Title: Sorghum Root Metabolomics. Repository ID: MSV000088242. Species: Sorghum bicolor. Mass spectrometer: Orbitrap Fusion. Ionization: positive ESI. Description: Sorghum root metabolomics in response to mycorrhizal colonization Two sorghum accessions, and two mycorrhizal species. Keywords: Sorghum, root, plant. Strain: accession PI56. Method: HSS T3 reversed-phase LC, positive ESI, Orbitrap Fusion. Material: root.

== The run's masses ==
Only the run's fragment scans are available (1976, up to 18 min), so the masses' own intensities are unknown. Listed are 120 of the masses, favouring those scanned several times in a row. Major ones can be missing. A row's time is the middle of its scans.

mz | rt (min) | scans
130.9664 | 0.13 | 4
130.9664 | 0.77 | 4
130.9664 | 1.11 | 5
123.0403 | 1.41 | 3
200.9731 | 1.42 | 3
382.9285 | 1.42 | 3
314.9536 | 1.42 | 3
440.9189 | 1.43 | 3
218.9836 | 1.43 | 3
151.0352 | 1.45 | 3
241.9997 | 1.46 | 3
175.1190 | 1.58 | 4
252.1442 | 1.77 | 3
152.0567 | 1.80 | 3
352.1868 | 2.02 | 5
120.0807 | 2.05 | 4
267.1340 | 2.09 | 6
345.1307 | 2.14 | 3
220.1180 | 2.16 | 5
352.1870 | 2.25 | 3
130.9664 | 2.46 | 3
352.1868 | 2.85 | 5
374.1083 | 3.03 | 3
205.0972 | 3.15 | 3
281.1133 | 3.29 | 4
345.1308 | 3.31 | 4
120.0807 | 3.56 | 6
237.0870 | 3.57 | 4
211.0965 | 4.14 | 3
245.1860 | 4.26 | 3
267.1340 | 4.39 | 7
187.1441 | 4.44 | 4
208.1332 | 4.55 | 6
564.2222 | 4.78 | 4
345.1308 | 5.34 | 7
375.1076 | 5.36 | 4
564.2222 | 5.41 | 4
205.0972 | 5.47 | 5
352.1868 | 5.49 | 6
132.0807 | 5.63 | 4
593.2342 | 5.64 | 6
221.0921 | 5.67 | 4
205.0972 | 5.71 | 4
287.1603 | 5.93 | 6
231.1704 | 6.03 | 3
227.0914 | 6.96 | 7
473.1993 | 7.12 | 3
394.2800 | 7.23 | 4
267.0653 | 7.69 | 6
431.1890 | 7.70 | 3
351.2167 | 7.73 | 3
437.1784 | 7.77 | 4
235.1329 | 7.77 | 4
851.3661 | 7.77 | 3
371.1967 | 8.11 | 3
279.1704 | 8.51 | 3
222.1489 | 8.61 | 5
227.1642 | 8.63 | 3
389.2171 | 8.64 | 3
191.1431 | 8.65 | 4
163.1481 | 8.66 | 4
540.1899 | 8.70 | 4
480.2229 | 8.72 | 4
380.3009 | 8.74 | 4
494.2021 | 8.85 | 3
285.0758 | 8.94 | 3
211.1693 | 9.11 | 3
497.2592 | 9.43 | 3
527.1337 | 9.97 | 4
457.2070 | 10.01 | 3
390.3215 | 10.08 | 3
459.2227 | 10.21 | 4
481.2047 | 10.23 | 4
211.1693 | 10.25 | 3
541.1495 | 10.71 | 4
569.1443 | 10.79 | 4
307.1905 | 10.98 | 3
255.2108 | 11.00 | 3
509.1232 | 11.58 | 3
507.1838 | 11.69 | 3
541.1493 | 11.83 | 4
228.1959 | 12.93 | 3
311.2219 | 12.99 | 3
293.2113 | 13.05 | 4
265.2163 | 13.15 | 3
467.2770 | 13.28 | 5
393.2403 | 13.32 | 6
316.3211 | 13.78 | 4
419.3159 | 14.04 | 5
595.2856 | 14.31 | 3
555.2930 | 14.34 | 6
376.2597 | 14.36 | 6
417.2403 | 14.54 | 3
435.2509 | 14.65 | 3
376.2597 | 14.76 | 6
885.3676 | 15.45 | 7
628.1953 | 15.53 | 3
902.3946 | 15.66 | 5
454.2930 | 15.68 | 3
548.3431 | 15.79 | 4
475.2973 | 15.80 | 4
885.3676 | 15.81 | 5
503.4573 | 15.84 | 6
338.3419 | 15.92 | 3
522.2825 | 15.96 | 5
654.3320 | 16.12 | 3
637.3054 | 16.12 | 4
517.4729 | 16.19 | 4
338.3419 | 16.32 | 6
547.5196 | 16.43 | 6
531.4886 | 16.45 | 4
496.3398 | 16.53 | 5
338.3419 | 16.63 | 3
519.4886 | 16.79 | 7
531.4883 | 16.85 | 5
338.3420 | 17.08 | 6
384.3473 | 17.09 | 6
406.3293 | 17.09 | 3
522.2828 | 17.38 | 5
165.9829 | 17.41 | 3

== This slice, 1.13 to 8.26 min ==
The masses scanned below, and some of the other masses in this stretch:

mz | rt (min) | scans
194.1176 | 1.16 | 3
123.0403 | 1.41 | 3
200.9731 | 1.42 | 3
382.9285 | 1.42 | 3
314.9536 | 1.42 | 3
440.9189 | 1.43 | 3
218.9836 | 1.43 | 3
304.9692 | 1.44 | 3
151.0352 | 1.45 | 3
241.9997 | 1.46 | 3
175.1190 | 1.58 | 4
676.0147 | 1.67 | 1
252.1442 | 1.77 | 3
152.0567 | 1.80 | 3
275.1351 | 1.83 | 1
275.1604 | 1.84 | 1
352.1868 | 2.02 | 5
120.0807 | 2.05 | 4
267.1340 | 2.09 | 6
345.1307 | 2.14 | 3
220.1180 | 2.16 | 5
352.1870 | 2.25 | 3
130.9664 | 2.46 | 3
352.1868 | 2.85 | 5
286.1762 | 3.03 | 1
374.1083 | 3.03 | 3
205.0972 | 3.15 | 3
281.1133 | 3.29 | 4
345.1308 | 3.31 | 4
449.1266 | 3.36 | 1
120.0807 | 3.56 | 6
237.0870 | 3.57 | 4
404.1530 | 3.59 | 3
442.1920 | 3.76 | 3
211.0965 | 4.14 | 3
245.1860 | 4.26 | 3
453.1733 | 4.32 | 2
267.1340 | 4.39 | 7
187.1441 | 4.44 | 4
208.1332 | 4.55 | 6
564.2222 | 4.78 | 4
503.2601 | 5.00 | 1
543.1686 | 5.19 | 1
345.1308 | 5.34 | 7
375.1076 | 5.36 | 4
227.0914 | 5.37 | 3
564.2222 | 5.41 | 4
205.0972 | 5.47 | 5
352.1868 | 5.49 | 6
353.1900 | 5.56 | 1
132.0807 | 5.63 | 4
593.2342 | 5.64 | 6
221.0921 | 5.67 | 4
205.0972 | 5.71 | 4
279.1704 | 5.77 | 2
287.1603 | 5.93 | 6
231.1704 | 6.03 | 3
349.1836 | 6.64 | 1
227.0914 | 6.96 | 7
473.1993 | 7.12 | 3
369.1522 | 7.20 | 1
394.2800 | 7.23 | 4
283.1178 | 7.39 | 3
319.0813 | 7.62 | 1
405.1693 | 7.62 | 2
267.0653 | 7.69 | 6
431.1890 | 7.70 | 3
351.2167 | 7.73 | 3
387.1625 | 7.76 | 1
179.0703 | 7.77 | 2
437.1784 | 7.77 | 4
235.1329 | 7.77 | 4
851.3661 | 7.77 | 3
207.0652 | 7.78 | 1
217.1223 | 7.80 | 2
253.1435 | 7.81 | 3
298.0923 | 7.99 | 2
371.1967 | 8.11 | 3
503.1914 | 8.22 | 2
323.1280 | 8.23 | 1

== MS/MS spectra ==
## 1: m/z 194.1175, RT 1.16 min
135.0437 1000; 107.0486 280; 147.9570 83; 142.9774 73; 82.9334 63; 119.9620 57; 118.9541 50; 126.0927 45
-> Composition C11H16NO2+; not identified further. Estimated probability 0.99.
Annotated peaks:
135.0437: C8H7O2+ loss of C3H9N
107.0486: C7H7O+ loss of C4H9NO

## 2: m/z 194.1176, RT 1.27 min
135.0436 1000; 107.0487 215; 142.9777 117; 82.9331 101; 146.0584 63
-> Composition C11H16NO2+; not identified further. Estimated probability 0.99.
Annotated peaks:
135.0436: C8H7O2+ loss of C3H9N
107.0487: C7H7O+ loss of C4H9NO

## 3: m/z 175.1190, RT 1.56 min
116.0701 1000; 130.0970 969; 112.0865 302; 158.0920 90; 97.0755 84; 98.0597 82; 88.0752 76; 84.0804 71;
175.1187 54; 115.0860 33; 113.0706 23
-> C6H14N4O2, seen as [M+H]+; assigned to Arginine, NC(N)=NCCCC(N)C(=O)O. Estimated probability 0.91. Likely class: Carboxylic acids and derivatives.
Annotated peaks:
175.1187: precursor
158.0920: C6H12N3O2+ loss of NH3
130.0970: C5H12N3O+ loss of CH3NO
116.0701: C5H10NO2+ (piece *CCCC(N)C(=O)O)
112.0865: C5H10N3+ loss of CH5NO2
98.0597: C5H8NO+ loss of CH7N3O
97.0755: C5H9N2+ loss of CH6N2O2
88.0752: C4H10NO+ loss of C2H5N3O
84.0804: C5H10N+ loss of CH5N3O2
Chance of each structure for C6H14N4O2 [M+H]+:
Arginine, NC(N)=NCCCC(N)C(=O)O 91%
other 9%

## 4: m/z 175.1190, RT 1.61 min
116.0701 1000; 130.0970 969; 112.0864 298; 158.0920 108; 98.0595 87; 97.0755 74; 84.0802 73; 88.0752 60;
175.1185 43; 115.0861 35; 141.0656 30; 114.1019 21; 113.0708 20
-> C6H14N4O2, seen as [M+H]+; assigned to Arginine, NC(N)=NCCCC(N)C(=O)O. Estimated probability 0.91. Likely class: Carboxylic acids and derivatives.
Annotated peaks:
175.1185: precursor
158.0920: C6H12N3O2+ loss of NH3
130.0970: C5H12N3O+ loss of CH3NO
116.0701: C5H10NO2+ (piece *CCCC(N)C(=O)O)
112.0864: C5H10N3+ loss of CH5NO2
98.0595: C5H8NO+ loss of CH7N3O
97.0755: C5H9N2+ loss of CH6N2O2
88.0752: C4H10NO+ loss of C2H5N3O
84.0802: C5H10N+ loss of CH5N3O2
Chance of each structure for C6H14N4O2 [M+H]+:
Arginine, NC(N)=NCCCC(N)C(=O)O 91%
other 9%

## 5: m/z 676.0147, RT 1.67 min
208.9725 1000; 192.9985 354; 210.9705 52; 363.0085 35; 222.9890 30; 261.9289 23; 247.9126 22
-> Reads as inorganic or metal-containing ion. Estimated probability 0.65.

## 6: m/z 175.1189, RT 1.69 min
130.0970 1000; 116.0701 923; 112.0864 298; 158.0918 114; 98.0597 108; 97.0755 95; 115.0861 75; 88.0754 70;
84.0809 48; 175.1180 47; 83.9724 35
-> C6H14N4O2, seen as [M+H]+; assigned to Arginine, NC(N)=NCCCC(N)C(=O)O. Estimated probability 0.91. Likely class: Carboxylic acids and derivatives.
Annotated peaks:
175.1180: precursor
158.0918: C6H12N3O2+ loss of NH3
130.0970: C5H12N3O+ loss of CH3NO
116.0701: C5H10NO2+ (piece *CCCC(N)C(=O)O)
115.0861: C5H11N2O+ loss of CH4N2O
112.0864: C5H10N3+ loss of CH5NO2
98.0597: C5H8NO+ loss of CH7N3O
97.0755: C5H9N2+ loss of CH6N2O2
88.0754: C4H10NO+ loss of C2H5N3O
84.0809: C5H10N+ loss of CH5N3O2
Chance of each structure for C6H14N4O2 [M+H]+:
Arginine, NC(N)=NCCCC(N)C(=O)O 91%
other 9%

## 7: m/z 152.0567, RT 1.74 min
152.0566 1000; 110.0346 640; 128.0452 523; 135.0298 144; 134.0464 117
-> Composition C5H6N5O+; not identified further. Estimated probability 1.00.
Annotated peaks:
152.0566: precursor
135.0298: C5H3N4O+ loss of NH3
134.0464: C5H4N5+ loss of H2O
110.0346: C4H4N3O+ loss of CH2N2

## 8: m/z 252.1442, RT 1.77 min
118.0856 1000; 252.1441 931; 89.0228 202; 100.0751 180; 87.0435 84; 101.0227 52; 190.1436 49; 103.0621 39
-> Best ion formula, uncertain: C10H22NO6+. Estimated probability 0.60.
Annotated peaks:
252.1441: precursor
190.1436: C9H20NO3+ loss of CH2O3
118.0856: C5H12NO2+ loss of C5H10O4
101.0227: C4H5O3+
100.0751: C5H10NO+ loss of C5H12O5
89.0228: C3H5O3+ loss of C7H17NO3
87.0435: C4H7O2+ loss of C6H15NO4

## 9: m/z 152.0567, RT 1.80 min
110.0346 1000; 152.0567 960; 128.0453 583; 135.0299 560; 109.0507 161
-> Composition C5H6N5O+; not identified further. Estimated probability 1.00. Likely class: Imidazopyrimidines.
Annotated peaks:
152.0567: precursor
135.0299: C5H3N4O+ loss of NH3
110.0346: C4H4N3O+ loss of CH2N2
109.0507: C4H5N4+ loss of HNCO

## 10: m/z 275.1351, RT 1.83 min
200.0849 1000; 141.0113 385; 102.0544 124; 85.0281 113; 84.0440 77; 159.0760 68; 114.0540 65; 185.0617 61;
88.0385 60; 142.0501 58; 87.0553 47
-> Low-mass fragments fit 159.0760 C6H11N2O3+, 102.0544 C4H8NO2+, 88.0385 C3H6NO2+, 85.0281 C4H5O2+, 84.0440 C4H6NO+. Formula: undetermined. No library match.

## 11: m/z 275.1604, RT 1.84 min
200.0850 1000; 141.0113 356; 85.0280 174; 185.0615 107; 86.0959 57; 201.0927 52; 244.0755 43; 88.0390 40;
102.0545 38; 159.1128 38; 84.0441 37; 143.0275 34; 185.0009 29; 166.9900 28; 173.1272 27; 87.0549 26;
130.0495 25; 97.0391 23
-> Low-mass fragments fit 86.0959 C5H12N+, 85.0280 C4H5O2+. Formula: undetermined. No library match.

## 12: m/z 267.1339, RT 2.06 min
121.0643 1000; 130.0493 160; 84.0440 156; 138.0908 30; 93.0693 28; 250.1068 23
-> [M+H]+ of C13H18N2O4; a weak lead is gamma-glutamyltyramine, NC(CCC(=O)NCCc1ccc(O)cc1)C(=O)O or something close to it. Estimated probability 0.53.
Annotated peaks:
130.0493: C5H8NO3+ loss of C8H11NO
121.0643: C8H9O+ loss of C5H10N2O3
84.0440: C4H6NO+ loss of C9H13NO3
Chance of each structure for C13H18N2O4 [M+H]+:
gamma-glutamyltyramine, NC(CCC(=O)NCCc1ccc(O)cc1)C(=O)O 49%
NC(=O)CCC(NCCc1ccc(O)cc1)C(=O)O 3%
other 48%

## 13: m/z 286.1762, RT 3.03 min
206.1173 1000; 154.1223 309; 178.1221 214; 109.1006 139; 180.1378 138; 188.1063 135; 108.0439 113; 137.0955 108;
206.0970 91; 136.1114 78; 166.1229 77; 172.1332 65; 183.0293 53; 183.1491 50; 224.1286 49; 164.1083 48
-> Best ion formula, uncertain: C13H24N3O4+. Estimated probability 0.51.
Annotated peaks:
206.1173: C12H16NO2+
188.1063: C12H14NO+
183.1491: C10H19N2O+ loss of C3H5NO3
180.1378: C11H18NO+ loss of C2H6N2O3
178.1221: C11H16NO+ loss of C2H8N2O3
172.1332: C9H18NO2+ loss of C4H6N2O2
166.1229: C10H16NO+ loss of C3H8N2O3
154.1223: C9H16NO+ loss of C4H8N2O3
137.0955: C9H13O+ loss of C4H11N3O3
136.1114: C9H14N+ loss of C4H10N2O4
109.1006: C8H13+ loss of C5H11N3O4
108.0439: C6H6NO+ loss of C7H18N2O3

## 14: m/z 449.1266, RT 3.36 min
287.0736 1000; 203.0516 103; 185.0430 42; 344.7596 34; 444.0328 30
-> [M+Na]+ of C16H26O13; a weak lead is CC(=O)OCC1OC(OC2(CO)OC(CO)C(O)C2O)C(O)C(O)C1OC(C)=O or something close to it. Estimated probability 0.50. Likely class: Organooxygen compounds.
Annotated peaks:
287.0736: C10H16NaO8+ loss of C6H10O5
203.0516: C6H12NaO6+
185.0430: C8H9O5+

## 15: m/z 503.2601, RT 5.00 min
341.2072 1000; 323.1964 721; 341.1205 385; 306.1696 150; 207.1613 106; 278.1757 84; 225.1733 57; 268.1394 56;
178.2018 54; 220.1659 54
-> C23H39N2O10+; most likely C23H38N2O10 as [M+H]+. No structure assigned.

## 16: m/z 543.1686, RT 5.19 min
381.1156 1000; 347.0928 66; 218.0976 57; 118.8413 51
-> Best ion formula, uncertain: C22H32NaO14+. Estimated probability 0.73.
Annotated peaks:
381.1156: C18H21O9+
347.0928: C12H20NaO10+ loss of C10H12O4

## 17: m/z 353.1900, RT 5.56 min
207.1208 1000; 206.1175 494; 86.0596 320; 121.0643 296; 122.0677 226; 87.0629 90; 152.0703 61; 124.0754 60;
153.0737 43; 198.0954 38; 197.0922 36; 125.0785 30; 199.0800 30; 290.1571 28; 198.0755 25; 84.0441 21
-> C17H26N3O5+; most likely C17H25N3O5 as [M+H]+. No structure assigned. The selected precursor is its M+1 isotope peak. Estimated probability 0.91.

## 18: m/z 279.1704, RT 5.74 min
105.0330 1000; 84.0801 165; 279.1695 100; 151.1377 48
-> Best ion formula, uncertain: C15H23N2O3+. Estimated probability 0.87.
Annotated peaks:
279.1695: precursor
105.0330: C7H5O+ loss of C8H18N2O2
84.0801: C5H10N+ loss of C10H13NO3
Chance of each structure for C15H22N2O3 [M+H]+:
ethyl (2S)-6-amino-2-benzamidohexanoate, CCOC(=O)C(CCCCN)NC(=O)c1ccccc1 12%
other 88%

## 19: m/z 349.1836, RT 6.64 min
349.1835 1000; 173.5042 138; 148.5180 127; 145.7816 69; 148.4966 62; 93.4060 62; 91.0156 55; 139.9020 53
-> Best ion formula, uncertain: C14H30NaO8+. Another ion of the same compound would help confirm this.

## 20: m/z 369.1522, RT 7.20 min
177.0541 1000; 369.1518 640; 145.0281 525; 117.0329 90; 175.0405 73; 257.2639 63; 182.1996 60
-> Ranked ion formulas (unconfirmed): C16H26NaO8+ 0.50. Top candidate: [M+Na]+ of C16H26O8. If C16H26NaO8+: fragment formulas: 177.0541 C10H9O3+, 145.0281 C9H5O2+, 117.0329 C8H5O+. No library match.

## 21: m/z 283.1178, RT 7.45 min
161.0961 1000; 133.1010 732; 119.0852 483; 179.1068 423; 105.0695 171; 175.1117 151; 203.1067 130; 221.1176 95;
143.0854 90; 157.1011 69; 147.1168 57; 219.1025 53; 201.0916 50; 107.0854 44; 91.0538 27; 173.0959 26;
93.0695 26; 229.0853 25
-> Composition C14H19O6+; not identified further. Estimated probability 1.00.
Annotated peaks:
203.1067: C13H15O2+ loss of CH4O4
179.1068: C11H15O2+ loss of C3H4O4
175.1117: C12H15O+ loss of C2H4O5
161.0961: C11H13O+ loss of C3H6O5
157.1011: C12H13+ loss of C2H6O6
147.1168: C11H15+ loss of C3H4O6
143.0854: C11H11+ loss of C3H8O6
133.1010: C10H13+ loss of C4H6O6
119.0852: C9H11+ loss of C5H8O6
107.0854: C8H11+ loss of C6H8O6
105.0695: C8H9+ loss of C6H10O6

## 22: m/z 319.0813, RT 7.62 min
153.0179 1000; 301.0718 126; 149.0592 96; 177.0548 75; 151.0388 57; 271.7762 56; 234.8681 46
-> C16H15O7+; most likely C16H14O7 as [M+H]+. No structure assigned. Estimated probability 0.97.
Annotated peaks:
177.0548: C10H9O3+ loss of C6H6O4
153.0179: C7H5O4+ loss of C9H10O3
151.0388: C8H7O3+ loss of C8H8O4
149.0592: C9H9O2+ loss of C7H6O5

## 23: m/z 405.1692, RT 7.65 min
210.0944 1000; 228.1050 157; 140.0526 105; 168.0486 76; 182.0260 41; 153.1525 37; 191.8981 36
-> Best ion formula, uncertain: C17H29N2O7S+. Another ion of the same compound would help confirm this. Estimated probability 0.51.
Annotated peaks:
228.1050: C11H18NO2S+ loss of C6H11NO5
210.0944: C11H16NOS+ loss of C6H13NO6
182.0260: C8H8NO2S+
140.0526: C7H10NS+

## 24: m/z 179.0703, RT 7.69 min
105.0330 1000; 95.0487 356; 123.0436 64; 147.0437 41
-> C10H11O3+; most likely C10H10O3 as [M+H]+. No structure assigned. Estimated probability 0.97.
Annotated peaks:
147.0437: C9H7O2+ loss of CH4O
123.0436: C7H7O2+ loss of C3H4O
105.0330: C7H5O+ loss of C3H6O2
95.0487: C6H7O+ loss of C4H4O2
Chance of each structure for C10H10O3 [M+H]+:
Ethyl benzoylformate, CCOC(=O)C(=O)c1ccccc1 30%
methyl 3-oxo-3-phenylpropanoate, COC(=O)CC(=O)c1ccccc1 9%
other 61%

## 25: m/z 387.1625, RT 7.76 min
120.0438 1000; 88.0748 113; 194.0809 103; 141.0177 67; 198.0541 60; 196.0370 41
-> Low-mass fragments fit 141.0177 C6H5O4+. Formula: undetermined. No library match.

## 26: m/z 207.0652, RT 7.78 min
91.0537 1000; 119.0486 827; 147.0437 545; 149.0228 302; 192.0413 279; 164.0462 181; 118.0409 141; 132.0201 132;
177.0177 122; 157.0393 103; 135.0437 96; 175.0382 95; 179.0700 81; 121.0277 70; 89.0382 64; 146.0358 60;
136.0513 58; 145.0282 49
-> Neutral formula C11H12O5 ([M+H-H2O]+); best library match Sinapic acid, SMILES O(C)c1cc(C=CC(=O)O)cc(OC)c1O. A positional isomer or stereoisomer could give the same spectrum. Belongs to Phenylpropanoids and polyketides / Cinnamic acids and derivatives.
Annotated peaks:
192.0413: C10H8O4+•
179.0700: C10H11O3+ loss of CO
177.0177: C9H5O4+ loss of C2H6
175.0382: C10H7O3+ loss of CH4O
164.0462: C9H8O3+•
149.0228: C8H5O3+ loss of C3H6O
147.0437: C9H7O2+ coumaroyl acylium
145.0282: C9H5O2+ loss of C2H6O2
135.0437: C8H7O2+ loss of C3H4O2
121.0277: C7H5O2+ loss of C4H6O2
119.0486: C8H7O+ loss of C3H4O3
118.0409: C8H6O+•
91.0537: C7H7+ benzyl/tropylium
89.0382: C7H5+ loss of C4H6O4

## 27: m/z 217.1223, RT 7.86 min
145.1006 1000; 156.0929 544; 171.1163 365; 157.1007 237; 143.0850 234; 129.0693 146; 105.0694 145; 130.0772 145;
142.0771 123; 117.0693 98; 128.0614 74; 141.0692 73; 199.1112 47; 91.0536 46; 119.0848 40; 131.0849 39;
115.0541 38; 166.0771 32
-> Composition C14H17O2+; not identified further. Estimated probability 1.00.
Annotated peaks:
199.1112: C14H15O+ loss of H2O
171.1163: C13H15+ loss of CH2O2
157.1007: C12H13+ loss of C2H4O2
156.0929: C12H12+•
145.1006: C11H13+ loss of C3H4O2
143.0850: C11H11+ loss of C3H6O2
142.0771: C11H10+•
141.0692: C11H9+ loss of C3H8O2
130.0772: C10H10+•
129.0693: C10H9+ loss of C4H8O2
117.0693: C9H9+ loss of C5H8O2
105.0694: C8H9+ loss of C6H8O2
91.0536: C7H7+ loss of C7H10O2

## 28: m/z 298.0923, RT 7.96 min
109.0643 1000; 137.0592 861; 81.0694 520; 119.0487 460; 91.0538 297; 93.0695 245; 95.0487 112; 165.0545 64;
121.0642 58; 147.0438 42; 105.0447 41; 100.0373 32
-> Composition C13H16NO7+; not identified further. Estimated probability 0.99. Likely class: Carboxylic acids and derivatives.
Annotated peaks:
165.0545: C9H9O3+ loss of C4H7NO4
147.0438: C9H7O2+ loss of C4H9NO5
137.0592: C8H9O2+ loss of C5H7NO5
121.0642: C8H9O+ loss of C5H7NO6
119.0487: C8H7O+ loss of C5H9NO6
109.0643: C7H9O+ loss of C6H7NO6
95.0487: C6H7O+
93.0695: C7H9+
91.0538: C7H7+
81.0694: C6H9+

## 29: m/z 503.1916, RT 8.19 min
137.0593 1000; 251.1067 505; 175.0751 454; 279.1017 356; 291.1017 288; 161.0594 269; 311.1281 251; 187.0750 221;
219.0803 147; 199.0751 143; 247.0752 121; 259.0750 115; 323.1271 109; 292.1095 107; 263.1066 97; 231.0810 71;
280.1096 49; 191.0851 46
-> Dehydrodiconiferyl alcohol 4-O-beta-D-glucopyranoside, C26H32O11, [M+H-H2O]+, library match (level 2). SMILES COc1cc(C2Oc3c(OC)cc(C=CCO)cc3C2CO)ccc1OC1OC(CO)C(O)C(O)C1O Regioisomers cannot be ruled out by MS2. Belongs to Phenylpropanoids and polyketides / 2-arylbenzofuran flavonoids.
Annotated peaks:
323.1271: C20H19O4+ loss of C6H12O6
263.1066: C18H15O2+
259.0750: C18H11O2+
251.1067: C17H15O2+
247.0752: C17H11O2+
219.0803: C16H11O+
199.0751: C13H11O2+
191.0851: C15H11+
187.0750: C12H11O2+
175.0751: C11H11O2+
161.0594: C10H9O2+
137.0593: C8H9O2+

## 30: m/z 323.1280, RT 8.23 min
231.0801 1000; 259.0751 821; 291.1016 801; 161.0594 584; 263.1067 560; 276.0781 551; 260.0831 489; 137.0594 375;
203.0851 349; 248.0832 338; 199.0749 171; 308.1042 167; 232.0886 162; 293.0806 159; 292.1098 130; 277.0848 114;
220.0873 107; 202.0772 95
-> Composition C20H19O4+; not identified further. Estimated probability 1.00.
Annotated peaks:
308.1042: C19H16O4+•
293.0806: C18H13O4+ loss of C2H6
291.1016: C19H15O3+ loss of CH4O
277.0848: C18H13O3+ loss of C2H6O
276.0781: C18H12O3+•
263.1067: C18H15O2+ loss of C2H4O2
260.0831: C18H12O2+•
259.0751: C18H11O2+
248.0832: C17H12O2+•
231.0801: C17H11O+ loss of C3H8O3
220.0873: C16H12O+•
203.0851: C16H11+ loss of C4H8O4
199.0749: C13H11O2+ loss of C7H8O2
161.0594: C10H9O2+ loss of C10H10O2
137.0594: C8H9O2+ loss of C12H10O2

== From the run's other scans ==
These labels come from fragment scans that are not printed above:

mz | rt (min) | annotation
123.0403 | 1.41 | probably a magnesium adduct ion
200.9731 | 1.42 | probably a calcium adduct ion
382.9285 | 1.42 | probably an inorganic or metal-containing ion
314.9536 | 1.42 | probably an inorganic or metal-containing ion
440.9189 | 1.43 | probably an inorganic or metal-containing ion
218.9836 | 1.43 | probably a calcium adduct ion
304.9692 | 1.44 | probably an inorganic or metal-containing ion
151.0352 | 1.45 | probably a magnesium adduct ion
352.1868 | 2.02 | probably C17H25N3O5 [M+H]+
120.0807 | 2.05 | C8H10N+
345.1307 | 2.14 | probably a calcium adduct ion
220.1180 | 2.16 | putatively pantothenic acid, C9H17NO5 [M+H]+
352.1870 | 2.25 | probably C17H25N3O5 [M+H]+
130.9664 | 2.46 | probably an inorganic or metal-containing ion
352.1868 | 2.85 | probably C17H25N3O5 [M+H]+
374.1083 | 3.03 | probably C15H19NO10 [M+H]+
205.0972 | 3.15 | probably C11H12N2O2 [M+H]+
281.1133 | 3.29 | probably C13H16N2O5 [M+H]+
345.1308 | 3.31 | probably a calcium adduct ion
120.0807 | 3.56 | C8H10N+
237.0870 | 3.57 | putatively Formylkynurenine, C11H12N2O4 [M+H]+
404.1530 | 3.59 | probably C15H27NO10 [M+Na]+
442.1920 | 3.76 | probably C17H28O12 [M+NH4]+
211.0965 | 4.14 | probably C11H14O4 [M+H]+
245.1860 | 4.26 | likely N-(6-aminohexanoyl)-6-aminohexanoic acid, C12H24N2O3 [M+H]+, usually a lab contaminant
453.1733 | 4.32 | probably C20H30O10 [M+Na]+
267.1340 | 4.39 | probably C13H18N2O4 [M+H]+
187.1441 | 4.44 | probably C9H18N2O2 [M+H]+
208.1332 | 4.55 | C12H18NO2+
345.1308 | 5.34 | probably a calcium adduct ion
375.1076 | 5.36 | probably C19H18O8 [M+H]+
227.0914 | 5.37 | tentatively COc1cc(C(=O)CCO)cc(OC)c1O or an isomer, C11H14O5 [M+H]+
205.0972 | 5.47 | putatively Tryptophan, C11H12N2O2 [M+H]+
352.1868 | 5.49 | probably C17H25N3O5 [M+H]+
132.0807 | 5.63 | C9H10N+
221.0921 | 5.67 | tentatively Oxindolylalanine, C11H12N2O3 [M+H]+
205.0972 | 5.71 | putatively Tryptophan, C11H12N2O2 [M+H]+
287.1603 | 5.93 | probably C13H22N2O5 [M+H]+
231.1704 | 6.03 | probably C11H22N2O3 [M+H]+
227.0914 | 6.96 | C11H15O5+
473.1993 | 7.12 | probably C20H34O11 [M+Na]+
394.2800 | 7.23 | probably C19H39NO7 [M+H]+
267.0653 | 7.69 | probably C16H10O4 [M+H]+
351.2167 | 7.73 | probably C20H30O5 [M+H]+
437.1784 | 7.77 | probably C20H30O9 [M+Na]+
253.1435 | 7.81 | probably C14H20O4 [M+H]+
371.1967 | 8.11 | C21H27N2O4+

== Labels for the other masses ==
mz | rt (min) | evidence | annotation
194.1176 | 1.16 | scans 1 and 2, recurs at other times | C11H16NO2+ (perhaps background, or a peak's tail)
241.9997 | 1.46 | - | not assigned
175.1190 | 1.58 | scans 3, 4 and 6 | Arginine, C6H14N4O2 [M+H]+
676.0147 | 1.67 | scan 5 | probably an inorganic or metal-containing ion
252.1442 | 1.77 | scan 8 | tentatively C10H22NO6+
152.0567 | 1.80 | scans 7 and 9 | C5H6N5O+
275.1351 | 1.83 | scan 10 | not assigned
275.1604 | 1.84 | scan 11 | not assigned
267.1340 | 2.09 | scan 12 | tentatively gamma-glutamyltyramine or an isomer, C13H18N2O4 [M+H]+
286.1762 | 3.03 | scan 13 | tentatively C13H24N3O4+
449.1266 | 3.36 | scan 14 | tentatively CC(=O)OCC1OC(OC2(CO)OC(CO)C(O)C2O)C(O)C(O)C1OC(C)=O or an isomer, C16H26O13 [M+Na]+
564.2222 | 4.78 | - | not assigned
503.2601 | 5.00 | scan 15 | probably C23H38N2O10 [M+H]+
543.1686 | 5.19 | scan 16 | tentatively C22H32NaO14+
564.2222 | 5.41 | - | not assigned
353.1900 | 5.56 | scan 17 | perhaps an isotope peak of C17H26N3O5+
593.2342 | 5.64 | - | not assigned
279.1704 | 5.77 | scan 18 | tentatively C15H23N2O3+
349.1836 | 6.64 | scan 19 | tentatively C14H30NaO8+
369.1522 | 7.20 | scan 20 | not assigned
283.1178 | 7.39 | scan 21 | C14H19O6+
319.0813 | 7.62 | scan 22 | probably C16H14O7 [M+H]+
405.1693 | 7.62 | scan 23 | tentatively C17H29N2O7S+
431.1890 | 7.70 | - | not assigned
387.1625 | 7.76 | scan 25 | not assigned
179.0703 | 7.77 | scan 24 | probably C10H10O3 [M+H]+
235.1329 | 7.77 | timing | probably [M+H-H2O]+ of the molecule that gives 253.1435 (C14H20O4)
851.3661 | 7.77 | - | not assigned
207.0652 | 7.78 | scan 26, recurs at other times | putatively Sinapic acid, C11H12O5 [M+H-H2O]+ (perhaps background, or a peak's tail)
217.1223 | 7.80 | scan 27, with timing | probably [M+H-2H2O]+ of the molecule that gives 253.1435 (C14H20O4)
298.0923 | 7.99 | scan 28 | C13H16NO7+
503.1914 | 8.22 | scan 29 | putatively Dehydrodiconiferyl alcohol 4-O-beta-D-glucopyranoside or an isomer, C26H32O11 [M+H-H2O]+
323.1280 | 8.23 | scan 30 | C20H19O4+

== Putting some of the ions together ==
- At 7.81 min, 3 masses probably come from one molecule, C14H20O4: 253.1435 [M+H]+, 235.1329 [M+H-H2O]+ and 217.1223 [M+H-2H2O]+.